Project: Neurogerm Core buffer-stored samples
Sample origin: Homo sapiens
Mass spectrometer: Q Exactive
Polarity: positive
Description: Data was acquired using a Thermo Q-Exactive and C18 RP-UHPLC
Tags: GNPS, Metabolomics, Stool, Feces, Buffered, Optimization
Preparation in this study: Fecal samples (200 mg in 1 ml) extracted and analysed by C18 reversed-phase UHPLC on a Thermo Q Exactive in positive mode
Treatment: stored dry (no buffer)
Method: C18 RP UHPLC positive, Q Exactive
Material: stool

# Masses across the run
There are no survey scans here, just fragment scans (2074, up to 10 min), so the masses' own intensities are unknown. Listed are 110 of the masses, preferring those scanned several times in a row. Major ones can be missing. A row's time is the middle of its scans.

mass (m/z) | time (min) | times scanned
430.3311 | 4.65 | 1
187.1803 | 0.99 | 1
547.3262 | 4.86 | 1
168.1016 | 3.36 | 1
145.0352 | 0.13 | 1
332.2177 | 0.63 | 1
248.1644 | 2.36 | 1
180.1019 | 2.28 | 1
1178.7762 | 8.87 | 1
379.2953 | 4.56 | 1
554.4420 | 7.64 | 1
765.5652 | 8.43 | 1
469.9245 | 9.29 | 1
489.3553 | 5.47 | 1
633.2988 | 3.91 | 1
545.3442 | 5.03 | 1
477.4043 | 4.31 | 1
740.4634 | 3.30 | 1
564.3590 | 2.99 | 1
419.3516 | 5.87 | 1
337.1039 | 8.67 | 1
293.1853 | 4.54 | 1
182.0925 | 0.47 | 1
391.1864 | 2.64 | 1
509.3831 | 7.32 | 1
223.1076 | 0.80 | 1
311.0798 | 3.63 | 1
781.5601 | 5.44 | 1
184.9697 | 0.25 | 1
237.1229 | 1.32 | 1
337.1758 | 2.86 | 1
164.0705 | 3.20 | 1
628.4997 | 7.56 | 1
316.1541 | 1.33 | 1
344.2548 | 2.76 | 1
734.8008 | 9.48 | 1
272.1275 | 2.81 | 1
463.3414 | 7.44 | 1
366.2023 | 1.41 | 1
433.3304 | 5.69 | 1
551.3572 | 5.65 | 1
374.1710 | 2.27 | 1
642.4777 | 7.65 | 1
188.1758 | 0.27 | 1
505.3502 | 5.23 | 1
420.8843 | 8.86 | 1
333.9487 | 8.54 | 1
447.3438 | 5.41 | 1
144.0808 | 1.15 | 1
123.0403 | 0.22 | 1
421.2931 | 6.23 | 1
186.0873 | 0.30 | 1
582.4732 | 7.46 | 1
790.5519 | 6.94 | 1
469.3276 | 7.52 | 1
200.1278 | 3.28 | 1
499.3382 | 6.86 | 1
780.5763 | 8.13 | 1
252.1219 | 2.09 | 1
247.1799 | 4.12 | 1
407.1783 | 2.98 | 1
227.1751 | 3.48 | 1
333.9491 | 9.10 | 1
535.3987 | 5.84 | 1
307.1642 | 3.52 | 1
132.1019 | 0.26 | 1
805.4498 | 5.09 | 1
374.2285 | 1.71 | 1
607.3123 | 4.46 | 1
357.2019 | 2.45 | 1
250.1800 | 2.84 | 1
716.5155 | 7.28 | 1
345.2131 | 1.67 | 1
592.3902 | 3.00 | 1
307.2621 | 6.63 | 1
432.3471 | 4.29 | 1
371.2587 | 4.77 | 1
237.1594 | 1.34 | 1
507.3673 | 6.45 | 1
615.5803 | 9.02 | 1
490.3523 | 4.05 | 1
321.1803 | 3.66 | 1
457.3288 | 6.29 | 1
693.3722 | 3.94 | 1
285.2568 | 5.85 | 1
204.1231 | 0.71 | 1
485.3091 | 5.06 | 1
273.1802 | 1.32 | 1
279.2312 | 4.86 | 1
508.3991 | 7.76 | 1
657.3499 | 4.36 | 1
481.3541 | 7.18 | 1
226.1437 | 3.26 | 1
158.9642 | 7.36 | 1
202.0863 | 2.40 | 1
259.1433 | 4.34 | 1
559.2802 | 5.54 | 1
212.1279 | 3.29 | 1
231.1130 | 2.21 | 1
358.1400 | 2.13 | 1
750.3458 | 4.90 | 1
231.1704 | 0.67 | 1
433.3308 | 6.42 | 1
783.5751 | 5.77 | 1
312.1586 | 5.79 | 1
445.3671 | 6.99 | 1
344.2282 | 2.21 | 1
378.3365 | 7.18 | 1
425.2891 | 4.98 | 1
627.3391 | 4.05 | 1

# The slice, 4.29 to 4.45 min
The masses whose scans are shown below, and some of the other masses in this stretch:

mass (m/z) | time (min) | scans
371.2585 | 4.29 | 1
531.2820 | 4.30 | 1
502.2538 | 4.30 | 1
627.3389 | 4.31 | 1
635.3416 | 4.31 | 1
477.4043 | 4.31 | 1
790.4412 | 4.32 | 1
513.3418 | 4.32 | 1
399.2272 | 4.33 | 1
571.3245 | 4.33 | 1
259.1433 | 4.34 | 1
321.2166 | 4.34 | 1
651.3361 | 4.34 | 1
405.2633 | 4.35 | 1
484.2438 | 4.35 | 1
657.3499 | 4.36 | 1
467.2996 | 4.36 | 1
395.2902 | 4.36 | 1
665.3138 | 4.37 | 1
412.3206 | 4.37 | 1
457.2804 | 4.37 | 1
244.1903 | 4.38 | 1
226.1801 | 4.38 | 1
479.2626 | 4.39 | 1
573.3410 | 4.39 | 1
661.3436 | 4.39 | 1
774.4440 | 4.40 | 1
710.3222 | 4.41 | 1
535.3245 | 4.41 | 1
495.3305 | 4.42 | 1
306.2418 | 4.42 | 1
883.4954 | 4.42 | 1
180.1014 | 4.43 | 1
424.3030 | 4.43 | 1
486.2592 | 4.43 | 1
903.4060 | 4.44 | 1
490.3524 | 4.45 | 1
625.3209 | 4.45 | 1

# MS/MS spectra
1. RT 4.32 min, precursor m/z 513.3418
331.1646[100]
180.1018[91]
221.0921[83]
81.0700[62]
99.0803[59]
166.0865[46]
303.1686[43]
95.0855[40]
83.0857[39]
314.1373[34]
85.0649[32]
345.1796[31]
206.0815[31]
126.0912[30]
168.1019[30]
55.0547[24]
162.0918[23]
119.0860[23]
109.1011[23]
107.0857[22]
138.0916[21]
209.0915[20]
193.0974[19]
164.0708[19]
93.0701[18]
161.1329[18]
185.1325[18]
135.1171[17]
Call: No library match. Formula: undetermined. Fragments with one fitting formula: 161.1329 C12H17+, 138.0916 C8H12NO+, 135.1171 C10H15+, 119.0860 C9H11+, 109.1011 C8H13+, 107.0857 C8H11+, 95.0855 C7H11+, 93.0701 C7H9+, 85.0649 C5H9O+, 83.0857 C6H11+, 81.0700 C6H9+, 55.0547 C4H7+.

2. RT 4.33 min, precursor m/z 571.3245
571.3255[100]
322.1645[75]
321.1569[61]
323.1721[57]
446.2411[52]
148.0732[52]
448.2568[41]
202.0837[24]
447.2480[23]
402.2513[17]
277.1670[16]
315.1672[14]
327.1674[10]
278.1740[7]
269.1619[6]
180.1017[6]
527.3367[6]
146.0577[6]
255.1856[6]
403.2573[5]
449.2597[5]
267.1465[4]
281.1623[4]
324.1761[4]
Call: Ion formula probably C32H44N4NaO4+. Confidence 0.66.
Peak assignments: 146.0577 C7H9NNaO+; 148.0732 C7H11NNaO+; 180.1017 C10H14NO2+; 202.0837 C10H13NNaO2+; 255.1856 C17H23N2+; 315.1672 C16H24N2NaO3+; 327.1674 C17H24N2NaO3+; 402.2513 C24H33N3NaO+; 446.2411 C25H33N3NaO3+; 447.2480 C25H34N3NaO3+•; 448.2568 C25H35N3NaO3+; 527.3367 C31H44N4NaO2+ (loss of CO2); 571.3255 C32H44N4NaO4+ precursor

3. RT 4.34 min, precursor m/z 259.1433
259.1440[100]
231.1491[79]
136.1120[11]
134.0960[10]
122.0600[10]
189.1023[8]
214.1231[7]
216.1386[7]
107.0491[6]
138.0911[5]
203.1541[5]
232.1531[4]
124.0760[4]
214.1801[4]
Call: Likely formula C15H18N2O2 ([M+H]+, ion C15H19N2O2+). Confidence 0.84.
Peak assignments: 107.0491 C7H7O+; 122.0600 C7H8NO+; 124.0760 C7H10NO+; 134.0960 C9H12N+; 136.1120 C9H14N+; 138.0911 C8H12NO+; 189.1023 C11H13N2O+ (loss of C4H6O); 203.1541 C13H19N2+ (loss of C2O2); 214.1231 C14H16NO+ (loss of CH3NO); 216.1386 C14H18NO+ (loss of HNCO); 231.1491 C14H19N2O+ (loss of CO); 259.1440 C15H19N2O2+ precursor
Ranked candidates for C15H18N2O2 [M+H]+: CCC1=C(C)C(=O)NC1=Cc1[nH]c(C=O)c(C)c1C, p=33%; other, p=67%

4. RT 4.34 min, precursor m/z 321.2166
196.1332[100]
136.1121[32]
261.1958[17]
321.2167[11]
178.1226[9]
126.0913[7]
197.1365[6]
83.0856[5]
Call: Ion formula probably C18H29N2O3+. Confidence 0.81.
Peak assignments: 83.0856 C6H11+; 126.0913 C7H12NO+; 136.1121 C9H14N+; 178.1226 C11H16NO+; 196.1332 C11H18NO2+; 261.1958 C16H25N2O+ (loss of C2H4O2); 321.2167 C18H29N2O3+ precursor

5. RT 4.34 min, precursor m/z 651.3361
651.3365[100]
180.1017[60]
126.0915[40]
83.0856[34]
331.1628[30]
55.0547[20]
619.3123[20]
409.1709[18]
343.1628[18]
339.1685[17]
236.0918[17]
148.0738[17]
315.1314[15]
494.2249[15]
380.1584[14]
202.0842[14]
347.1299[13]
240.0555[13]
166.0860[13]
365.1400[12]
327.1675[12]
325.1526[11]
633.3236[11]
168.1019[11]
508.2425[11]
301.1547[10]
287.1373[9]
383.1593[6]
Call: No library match. Formula: undetermined. Precursor loses CH4O to 619.3123. Fragments with one fitting formula: 126.0915 C7H12NO+, 83.0856 C6H11+, 55.0547 C4H7+.

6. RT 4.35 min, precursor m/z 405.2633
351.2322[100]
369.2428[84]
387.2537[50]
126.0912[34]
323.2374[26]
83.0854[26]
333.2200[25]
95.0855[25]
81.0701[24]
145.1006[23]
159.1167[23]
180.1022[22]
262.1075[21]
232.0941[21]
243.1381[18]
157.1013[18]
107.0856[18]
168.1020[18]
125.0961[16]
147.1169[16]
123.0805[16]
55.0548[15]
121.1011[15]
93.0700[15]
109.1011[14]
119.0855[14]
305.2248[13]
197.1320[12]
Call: Likely formula C24H36O5 ([M+H]+, ion C24H37O5+). Confidence 0.81. Class: Steroids and steroid derivatives.
Peak assignments: 55.0548 C4H7+; 81.0701 C6H9+; 83.0854 C6H11+; 93.0700 C7H9+; 95.0855 C7H11+; 107.0856 C8H11+; 109.1011 C8H13+; 119.0855 C9H11+; 121.1011 C9H13+; 123.0805 C8H11O+; 125.0961 C8H13O+; 145.1006 C11H13+; 147.1169 C11H15+; 157.1013 C12H13+; 159.1167 C12H15+; 197.1320 C15H17+; 243.1381 C16H19O2+; 305.2248 C23H29+; 323.2374 C23H31O+; 333.2200 C24H29O+; 351.2322 C24H31O2+ (loss of 3 H2O); 369.2428 C24H33O3+ (loss of 2 H2O); 387.2537 C24H35O4+ (loss of H2O)
Ranked candidates for C24H36O5 [M+H]+: 12alpha-hydroxy-3,7-diketocholanic acid, CC(CCC(=O)O)C1CCC2C3C(=O)CC4CC(=O)CCC4(C)C3CC(O)C12C, p=15%; 3alpha,12alpha-Dihydroxy-6-oxo-5beta-chol-7-en-24-oic Acid, CC(CCC(=O)O)C1CCC2C3=CC(=O)C4CC(O)CCC4(C)C3CC(O)C21C, p=9%; 6,7-diketolithocholic acid, CC(CCC(=O)O)C1CCC2C3C(=O)C(=O)C4CC(O)CCC4(C)C3CCC12C, p=4%; 3alpha-Hydroxy-1,7-dioxo-5beta-cholan-24-oic Acid, CC(CCC(=O)O)C1CCC2C3C(=O)CC4CC(O)CC(=O)C4(C)C3CCC12C, p=4%; 2beta,3beta-Dihydroxy-6-oxo-5alpha-chol-7-en-24-oic acid, CC(CCC(=O)O)C1CCC2C3=CC(=O)C4CC(O)C(O)CC4(C)C3CCC21C, p=3%; other, p=65%

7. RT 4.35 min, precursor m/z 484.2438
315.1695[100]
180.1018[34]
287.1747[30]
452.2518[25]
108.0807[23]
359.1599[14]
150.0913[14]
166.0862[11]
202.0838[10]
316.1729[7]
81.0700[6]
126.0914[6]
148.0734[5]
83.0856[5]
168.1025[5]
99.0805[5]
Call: Likely formula C26H33N3O6 ([M+H]+, ion C26H34N3O6+). Confidence 0.73.
Peak assignments: 81.0700 C6H9+; 83.0856 C6H11+; 99.0805 C6H11O+; 108.0807 C7H10N+; 126.0914 C7H12NO+; 150.0913 C9H12NO+; 166.0862 C9H12NO2+; 168.1025 C9H14NO2+; 180.1018 C10H14NO2+; 287.1747 C17H23N2O2+; 315.1695 C18H23N2O3+; 359.1599 C19H23N2O5+

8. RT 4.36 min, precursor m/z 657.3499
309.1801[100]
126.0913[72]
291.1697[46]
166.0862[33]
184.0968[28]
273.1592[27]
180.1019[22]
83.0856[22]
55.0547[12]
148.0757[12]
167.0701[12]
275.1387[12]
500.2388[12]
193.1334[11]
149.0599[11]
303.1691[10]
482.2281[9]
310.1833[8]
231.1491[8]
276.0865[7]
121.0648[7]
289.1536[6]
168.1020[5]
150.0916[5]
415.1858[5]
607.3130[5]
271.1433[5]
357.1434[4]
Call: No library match. Formula: undetermined. Fragments with one fitting formula: 121.0648 C8H9O+, 83.0856 C6H11+, 55.0547 C4H7+.

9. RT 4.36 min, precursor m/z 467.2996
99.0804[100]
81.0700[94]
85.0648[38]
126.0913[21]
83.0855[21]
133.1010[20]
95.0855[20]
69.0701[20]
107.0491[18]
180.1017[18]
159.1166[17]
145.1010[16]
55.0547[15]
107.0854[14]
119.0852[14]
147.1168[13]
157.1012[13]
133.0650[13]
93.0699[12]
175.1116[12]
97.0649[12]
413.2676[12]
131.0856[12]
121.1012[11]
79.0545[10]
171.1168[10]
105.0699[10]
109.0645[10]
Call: Ion formula probably C26H43O7+. Confidence 0.81.
Peak assignments: 55.0547 C4H7+; 69.0701 C5H9+; 79.0545 C6H7+; 81.0700 C6H9+; 83.0855 C6H11+; 85.0648 C5H9O+; 93.0699 C7H9+; 95.0855 C7H11+; 97.0649 C6H9O+; 99.0804 C6H11O+; 105.0699 C8H9+; 107.0491 C7H7O+; 107.0854 C8H11+; 109.0645 C7H9O+; 119.0852 C9H11+; 121.1012 C9H13+; 131.0856 C10H11+; 133.0650 C9H9O+; 133.1010 C10H13+; 145.1010 C11H13+; 147.1168 C11H15+; 157.1012 C12H13+; 159.1166 C12H15+; 171.1168 C13H15+; 175.1116 C12H15O+; 413.2676 C26H37O4+ (loss of 3 H2O)

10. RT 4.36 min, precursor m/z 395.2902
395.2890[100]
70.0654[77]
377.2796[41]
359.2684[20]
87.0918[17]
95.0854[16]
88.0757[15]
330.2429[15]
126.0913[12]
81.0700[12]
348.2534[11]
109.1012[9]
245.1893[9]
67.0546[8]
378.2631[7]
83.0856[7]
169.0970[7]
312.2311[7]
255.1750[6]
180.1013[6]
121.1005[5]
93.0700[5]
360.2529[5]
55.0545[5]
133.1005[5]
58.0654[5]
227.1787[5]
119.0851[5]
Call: Ion formula C22H39N2O4+; adduct and structure open. Confidence 0.99.
Peak assignments: 55.0545 C4H7+; 58.0654 C3H8N+; 67.0546 C5H7+; 70.0654 C4H8N+; 81.0700 C6H9+; 83.0856 C6H11+; 87.0918 C4H11N2+; 88.0757 C4H10NO+; 93.0700 C7H9+; 95.0854 C7H11+; 109.1012 C8H13+; 119.0851 C9H11+; 121.1005 C9H13+; 126.0913 C7H12NO+; 133.1005 C10H13+; 169.0970 C8H13N2O2+; 180.1013 C10H14NO2+; 245.1893 C17H25O+; 312.2311 C21H30NO+; 330.2429 C21H32NO2+; 348.2534 C21H34NO3+ (loss of CH5NO); 359.2684 C22H35N2O2+ (loss of 2 H2O); 360.2529 C22H34NO3+ (loss of H2O + NH3); 377.2796 C22H37N2O3+ (loss of H2O); 378.2631 C22H36NO4+ (loss of NH3); 395.2890 C22H39N2O4+ precursor

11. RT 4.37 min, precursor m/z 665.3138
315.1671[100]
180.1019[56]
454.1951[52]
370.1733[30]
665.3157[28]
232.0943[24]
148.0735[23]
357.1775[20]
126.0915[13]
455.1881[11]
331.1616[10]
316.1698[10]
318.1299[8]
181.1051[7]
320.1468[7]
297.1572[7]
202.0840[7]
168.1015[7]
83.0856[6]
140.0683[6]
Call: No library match. Formula: undetermined. Fragments with one fitting formula: 126.0915 C7H12NO+, 83.0856 C6H11+.

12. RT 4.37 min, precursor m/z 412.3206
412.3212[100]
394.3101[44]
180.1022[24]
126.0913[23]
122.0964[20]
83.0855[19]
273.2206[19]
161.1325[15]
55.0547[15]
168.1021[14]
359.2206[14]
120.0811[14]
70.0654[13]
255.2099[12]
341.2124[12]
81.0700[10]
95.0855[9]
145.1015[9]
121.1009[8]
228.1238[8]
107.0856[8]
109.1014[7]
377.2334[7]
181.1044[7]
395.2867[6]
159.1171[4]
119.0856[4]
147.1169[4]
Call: Ion formula C27H42NO2+; adduct and structure open. Confidence 0.95. Class: Steroids and steroid derivatives.
Peak assignments: 55.0547 C4H7+; 70.0654 C4H8N+; 81.0700 C6H9+; 83.0855 C6H11+; 95.0855 C7H11+; 107.0856 C8H11+; 109.1014 C8H13+; 119.0856 C9H11+; 120.0811 C8H10N+; 121.1009 C9H13+; 122.0964 C8H12N+; 126.0913 C7H12NO+; 145.1015 C11H13+; 147.1169 C11H15+; 159.1171 C12H15+; 161.1325 C12H17+; 168.1021 C9H14NO2+; 180.1022 C10H14NO2+; 255.2099 C19H27+; 273.2206 C19H29O+; 394.3101 C27H40NO+ (loss of H2O); 412.3212 C27H42NO2+ precursor

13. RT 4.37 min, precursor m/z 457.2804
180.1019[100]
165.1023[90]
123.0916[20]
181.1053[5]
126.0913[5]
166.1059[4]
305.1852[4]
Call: Ion formula probably C25H37N4O4+. Confidence 0.51.
Peak assignments: 123.0916 C7H11N2+; 126.0913 C7H12NO+; 165.1023 C9H13N2O+; 180.1019 C10H14NO2+; 305.1852 C17H25N2O3+

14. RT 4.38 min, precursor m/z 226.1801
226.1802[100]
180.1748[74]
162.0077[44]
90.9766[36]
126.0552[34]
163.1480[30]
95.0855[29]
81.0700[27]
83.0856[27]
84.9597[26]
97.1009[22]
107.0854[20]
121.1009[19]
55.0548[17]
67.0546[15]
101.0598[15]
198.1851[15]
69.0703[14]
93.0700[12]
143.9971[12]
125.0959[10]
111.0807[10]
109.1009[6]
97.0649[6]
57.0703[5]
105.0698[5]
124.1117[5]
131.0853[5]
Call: Ion formula C13H24NO2+; adduct and structure open. Confidence 1.00.
Peak assignments: 55.0548 C4H7+; 57.0703 C4H9+; 67.0546 C5H7+; 69.0703 C5H9+; 81.0700 C6H9+; 83.0856 C6H11+; 93.0700 C7H9+; 95.0855 C7H11+; 97.0649 C6H9O+; 97.1009 C7H13+; 101.0598 C5H9O2+; 105.0698 C8H9+; 107.0854 C8H11+; 109.1009 C8H13+; 111.0807 C7H11O+; 121.1009 C9H13+; 124.1117 C8H14N+; 125.0959 C8H13O+; 126.0552 C6H8NO2+; 131.0853 C10H11+; 163.1480 C12H19+ (loss of CH5NO2); 180.1748 C12H22N+ (loss of CH2O2); 198.1851 C12H24NO+ (loss of CO); 226.1802 C13H24NO2+ precursor

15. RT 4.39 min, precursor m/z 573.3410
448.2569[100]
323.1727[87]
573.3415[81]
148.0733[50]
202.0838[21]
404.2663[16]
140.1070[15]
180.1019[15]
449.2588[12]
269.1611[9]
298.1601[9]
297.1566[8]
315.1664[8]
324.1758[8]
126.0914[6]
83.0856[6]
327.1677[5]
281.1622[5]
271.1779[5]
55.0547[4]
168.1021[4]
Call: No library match. Formula: undetermined. Fragments with one fitting formula: 140.1070 C8H14NO+, 126.0914 C7H12NO+, 83.0856 C6H11+.

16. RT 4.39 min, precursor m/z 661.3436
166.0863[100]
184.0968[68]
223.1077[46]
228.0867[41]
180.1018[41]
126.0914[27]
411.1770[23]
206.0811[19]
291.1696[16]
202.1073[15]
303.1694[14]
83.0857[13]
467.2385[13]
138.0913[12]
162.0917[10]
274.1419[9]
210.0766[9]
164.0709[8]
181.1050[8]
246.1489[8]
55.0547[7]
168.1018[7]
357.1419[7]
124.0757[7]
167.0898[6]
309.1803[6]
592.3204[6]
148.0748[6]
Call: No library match. Formula: undetermined. Fragments with one fitting formula: 126.0914 C7H12NO+, 124.0757 C7H10NO+, 83.0857 C6H11+, 55.0547 C4H7+.

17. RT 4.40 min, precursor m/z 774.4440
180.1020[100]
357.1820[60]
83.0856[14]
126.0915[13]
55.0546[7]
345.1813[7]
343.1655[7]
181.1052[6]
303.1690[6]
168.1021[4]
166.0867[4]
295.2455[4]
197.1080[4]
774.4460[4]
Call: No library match. Formula: undetermined. Fragments with one fitting formula: 126.0915 C7H12NO+, 83.0856 C6H11+, 55.0546 C4H7+.

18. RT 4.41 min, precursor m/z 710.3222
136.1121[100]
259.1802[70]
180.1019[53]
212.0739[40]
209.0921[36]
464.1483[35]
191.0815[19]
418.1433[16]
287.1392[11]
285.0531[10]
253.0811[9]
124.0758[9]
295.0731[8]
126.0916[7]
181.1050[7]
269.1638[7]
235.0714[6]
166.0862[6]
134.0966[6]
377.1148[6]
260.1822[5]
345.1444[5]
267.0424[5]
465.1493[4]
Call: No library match. Formula: undetermined. Fragments with one fitting formula: 136.1121 C9H14N+, 134.0966 C9H12N+, 126.0916 C7H12NO+, 124.0758 C7H10NO+.

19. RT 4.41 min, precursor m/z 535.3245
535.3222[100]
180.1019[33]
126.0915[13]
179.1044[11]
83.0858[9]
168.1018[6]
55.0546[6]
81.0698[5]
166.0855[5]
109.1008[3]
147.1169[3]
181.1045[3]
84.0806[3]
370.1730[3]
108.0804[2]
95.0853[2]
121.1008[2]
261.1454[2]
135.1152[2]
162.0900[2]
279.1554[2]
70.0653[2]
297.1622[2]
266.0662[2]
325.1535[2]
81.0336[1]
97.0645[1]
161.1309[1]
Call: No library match. Formula: undetermined. Fragments with one fitting formula: 147.1169 C11H15+, 126.0915 C7H12NO+, 121.1008 C9H13+, 109.1008 C8H13+, 108.0804 C7H10N+, 95.0853 C7H11+, 84.0806 C5H10N+, 83.0858 C6H11+, 81.0698 C6H9+, 55.0546 C4H7+.

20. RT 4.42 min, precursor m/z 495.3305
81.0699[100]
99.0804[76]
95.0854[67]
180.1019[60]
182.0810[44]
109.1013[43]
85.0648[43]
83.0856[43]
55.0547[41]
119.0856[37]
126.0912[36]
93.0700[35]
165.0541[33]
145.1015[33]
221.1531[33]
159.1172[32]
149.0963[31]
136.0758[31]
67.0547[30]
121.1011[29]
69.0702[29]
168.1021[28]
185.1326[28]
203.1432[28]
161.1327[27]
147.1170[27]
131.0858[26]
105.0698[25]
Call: Ion formula C28H47O7+; adduct and structure open. Confidence 0.99.
Peak assignments: 55.0547 C4H7+; 67.0547 C5H7+; 69.0702 C5H9+; 81.0699 C6H9+; 83.0856 C6H11+; 85.0648 C5H9O+; 93.0700 C7H9+; 95.0854 C7H11+; 99.0804 C6H11O+; 105.0698 C8H9+; 109.1013 C8H13+; 119.0856 C9H11+; 121.1011 C9H13+; 131.0858 C10H11+; 145.1015 C11H13+; 147.1170 C11H15+; 149.0963 C10H13O+; 159.1172 C12H15+; 161.1327 C12H17+; 165.0541 C9H9O3+; 185.1326 C14H17+; 203.1432 C14H19O+; 221.1531 C14H21O2+
Ranked candidates for C28H46O7 [M+H]+: Pladienolide A, CCC(O)C(C)C1OC1CC(C)C=CC=C(C)C1OC(=O)CC(O)CCC(C)(O)C(O)C=CC1C, p=10%; CCC(O)C(C)C1OC1CC(C)C=CC=CC1OC(=O)C(C)C(O)CCC(C)(O)C(O)C=CC1C, p=7%; CCC(O)C(C)C1OC1CC(C)(O)C=CC=C(C)C1OC(=O)CC(O)CCC(C)(O)CC=CC1C, p=4%; CCC(O)C(C)C1OC1CC(C)C=CC=C(C)C1OC(=O)CC(O)CCC(C)(O)CCC(=O)C1C, p=3%; other, p=76%

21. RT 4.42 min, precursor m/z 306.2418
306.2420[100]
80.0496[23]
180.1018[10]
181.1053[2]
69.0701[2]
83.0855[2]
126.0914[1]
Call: Ion formula C19H32NO2+; adduct and structure open. Confidence 1.00.
Peak assignments: 69.0701 C5H9+; 80.0496 C5H6N+; 83.0855 C6H11+; 126.0914 C7H12NO+; 180.1018 C10H14NO2+; 306.2420 C19H32NO2+ precursor

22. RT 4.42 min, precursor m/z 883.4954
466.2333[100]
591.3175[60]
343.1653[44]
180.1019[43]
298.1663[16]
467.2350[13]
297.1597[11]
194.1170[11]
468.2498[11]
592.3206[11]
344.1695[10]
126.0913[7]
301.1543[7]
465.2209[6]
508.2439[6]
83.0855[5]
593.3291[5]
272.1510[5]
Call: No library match. Formula: undetermined. Fragments with one fitting formula: 126.0913 C7H12NO+, 83.0855 C6H11+.

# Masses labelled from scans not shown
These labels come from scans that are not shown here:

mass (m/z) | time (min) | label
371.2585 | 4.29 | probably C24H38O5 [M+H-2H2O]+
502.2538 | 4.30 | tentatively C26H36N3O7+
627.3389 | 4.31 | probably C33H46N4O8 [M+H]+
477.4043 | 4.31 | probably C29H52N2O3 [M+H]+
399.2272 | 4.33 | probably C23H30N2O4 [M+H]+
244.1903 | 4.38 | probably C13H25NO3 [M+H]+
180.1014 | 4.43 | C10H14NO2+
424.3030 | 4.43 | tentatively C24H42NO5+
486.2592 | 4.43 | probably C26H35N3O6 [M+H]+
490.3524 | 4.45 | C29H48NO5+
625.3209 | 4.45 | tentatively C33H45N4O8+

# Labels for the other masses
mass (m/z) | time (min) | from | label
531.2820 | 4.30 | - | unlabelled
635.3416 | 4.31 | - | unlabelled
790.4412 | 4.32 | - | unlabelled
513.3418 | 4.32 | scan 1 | unlabelled
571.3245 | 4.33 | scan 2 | tentatively C32H44N4NaO4+
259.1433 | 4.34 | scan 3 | probably C15H18N2O2 [M+H]+
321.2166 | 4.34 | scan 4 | tentatively C18H29N2O3+
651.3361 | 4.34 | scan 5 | unlabelled
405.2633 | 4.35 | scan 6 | probably C24H36O5 [M+H]+
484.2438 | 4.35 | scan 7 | probably C26H33N3O6 [M+H]+
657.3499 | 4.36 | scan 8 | unlabelled
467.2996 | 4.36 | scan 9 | tentatively C26H43O7+
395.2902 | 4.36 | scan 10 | C22H39N2O4+
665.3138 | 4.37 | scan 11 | unlabelled
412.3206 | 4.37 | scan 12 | C27H42NO2+
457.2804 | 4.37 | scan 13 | tentatively C25H37N4O4+
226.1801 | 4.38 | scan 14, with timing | probably [M+H-H2O]+ of the molecule that gives 244.1903 (C13H25NO3)
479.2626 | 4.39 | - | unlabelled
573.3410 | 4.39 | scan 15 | unlabelled
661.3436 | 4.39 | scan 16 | unlabelled
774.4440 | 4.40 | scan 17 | unlabelled
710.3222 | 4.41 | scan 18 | unlabelled
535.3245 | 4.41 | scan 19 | unlabelled
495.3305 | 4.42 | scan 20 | C28H47O7+
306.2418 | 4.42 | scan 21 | C19H32NO2+
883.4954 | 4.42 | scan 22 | unlabelled
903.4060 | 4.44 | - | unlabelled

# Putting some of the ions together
- At 4.38 min, 2 masses probably come from one molecule, C13H25NO3: 244.1903 [M+H]+ and 226.1801 [M+H-H2O]+.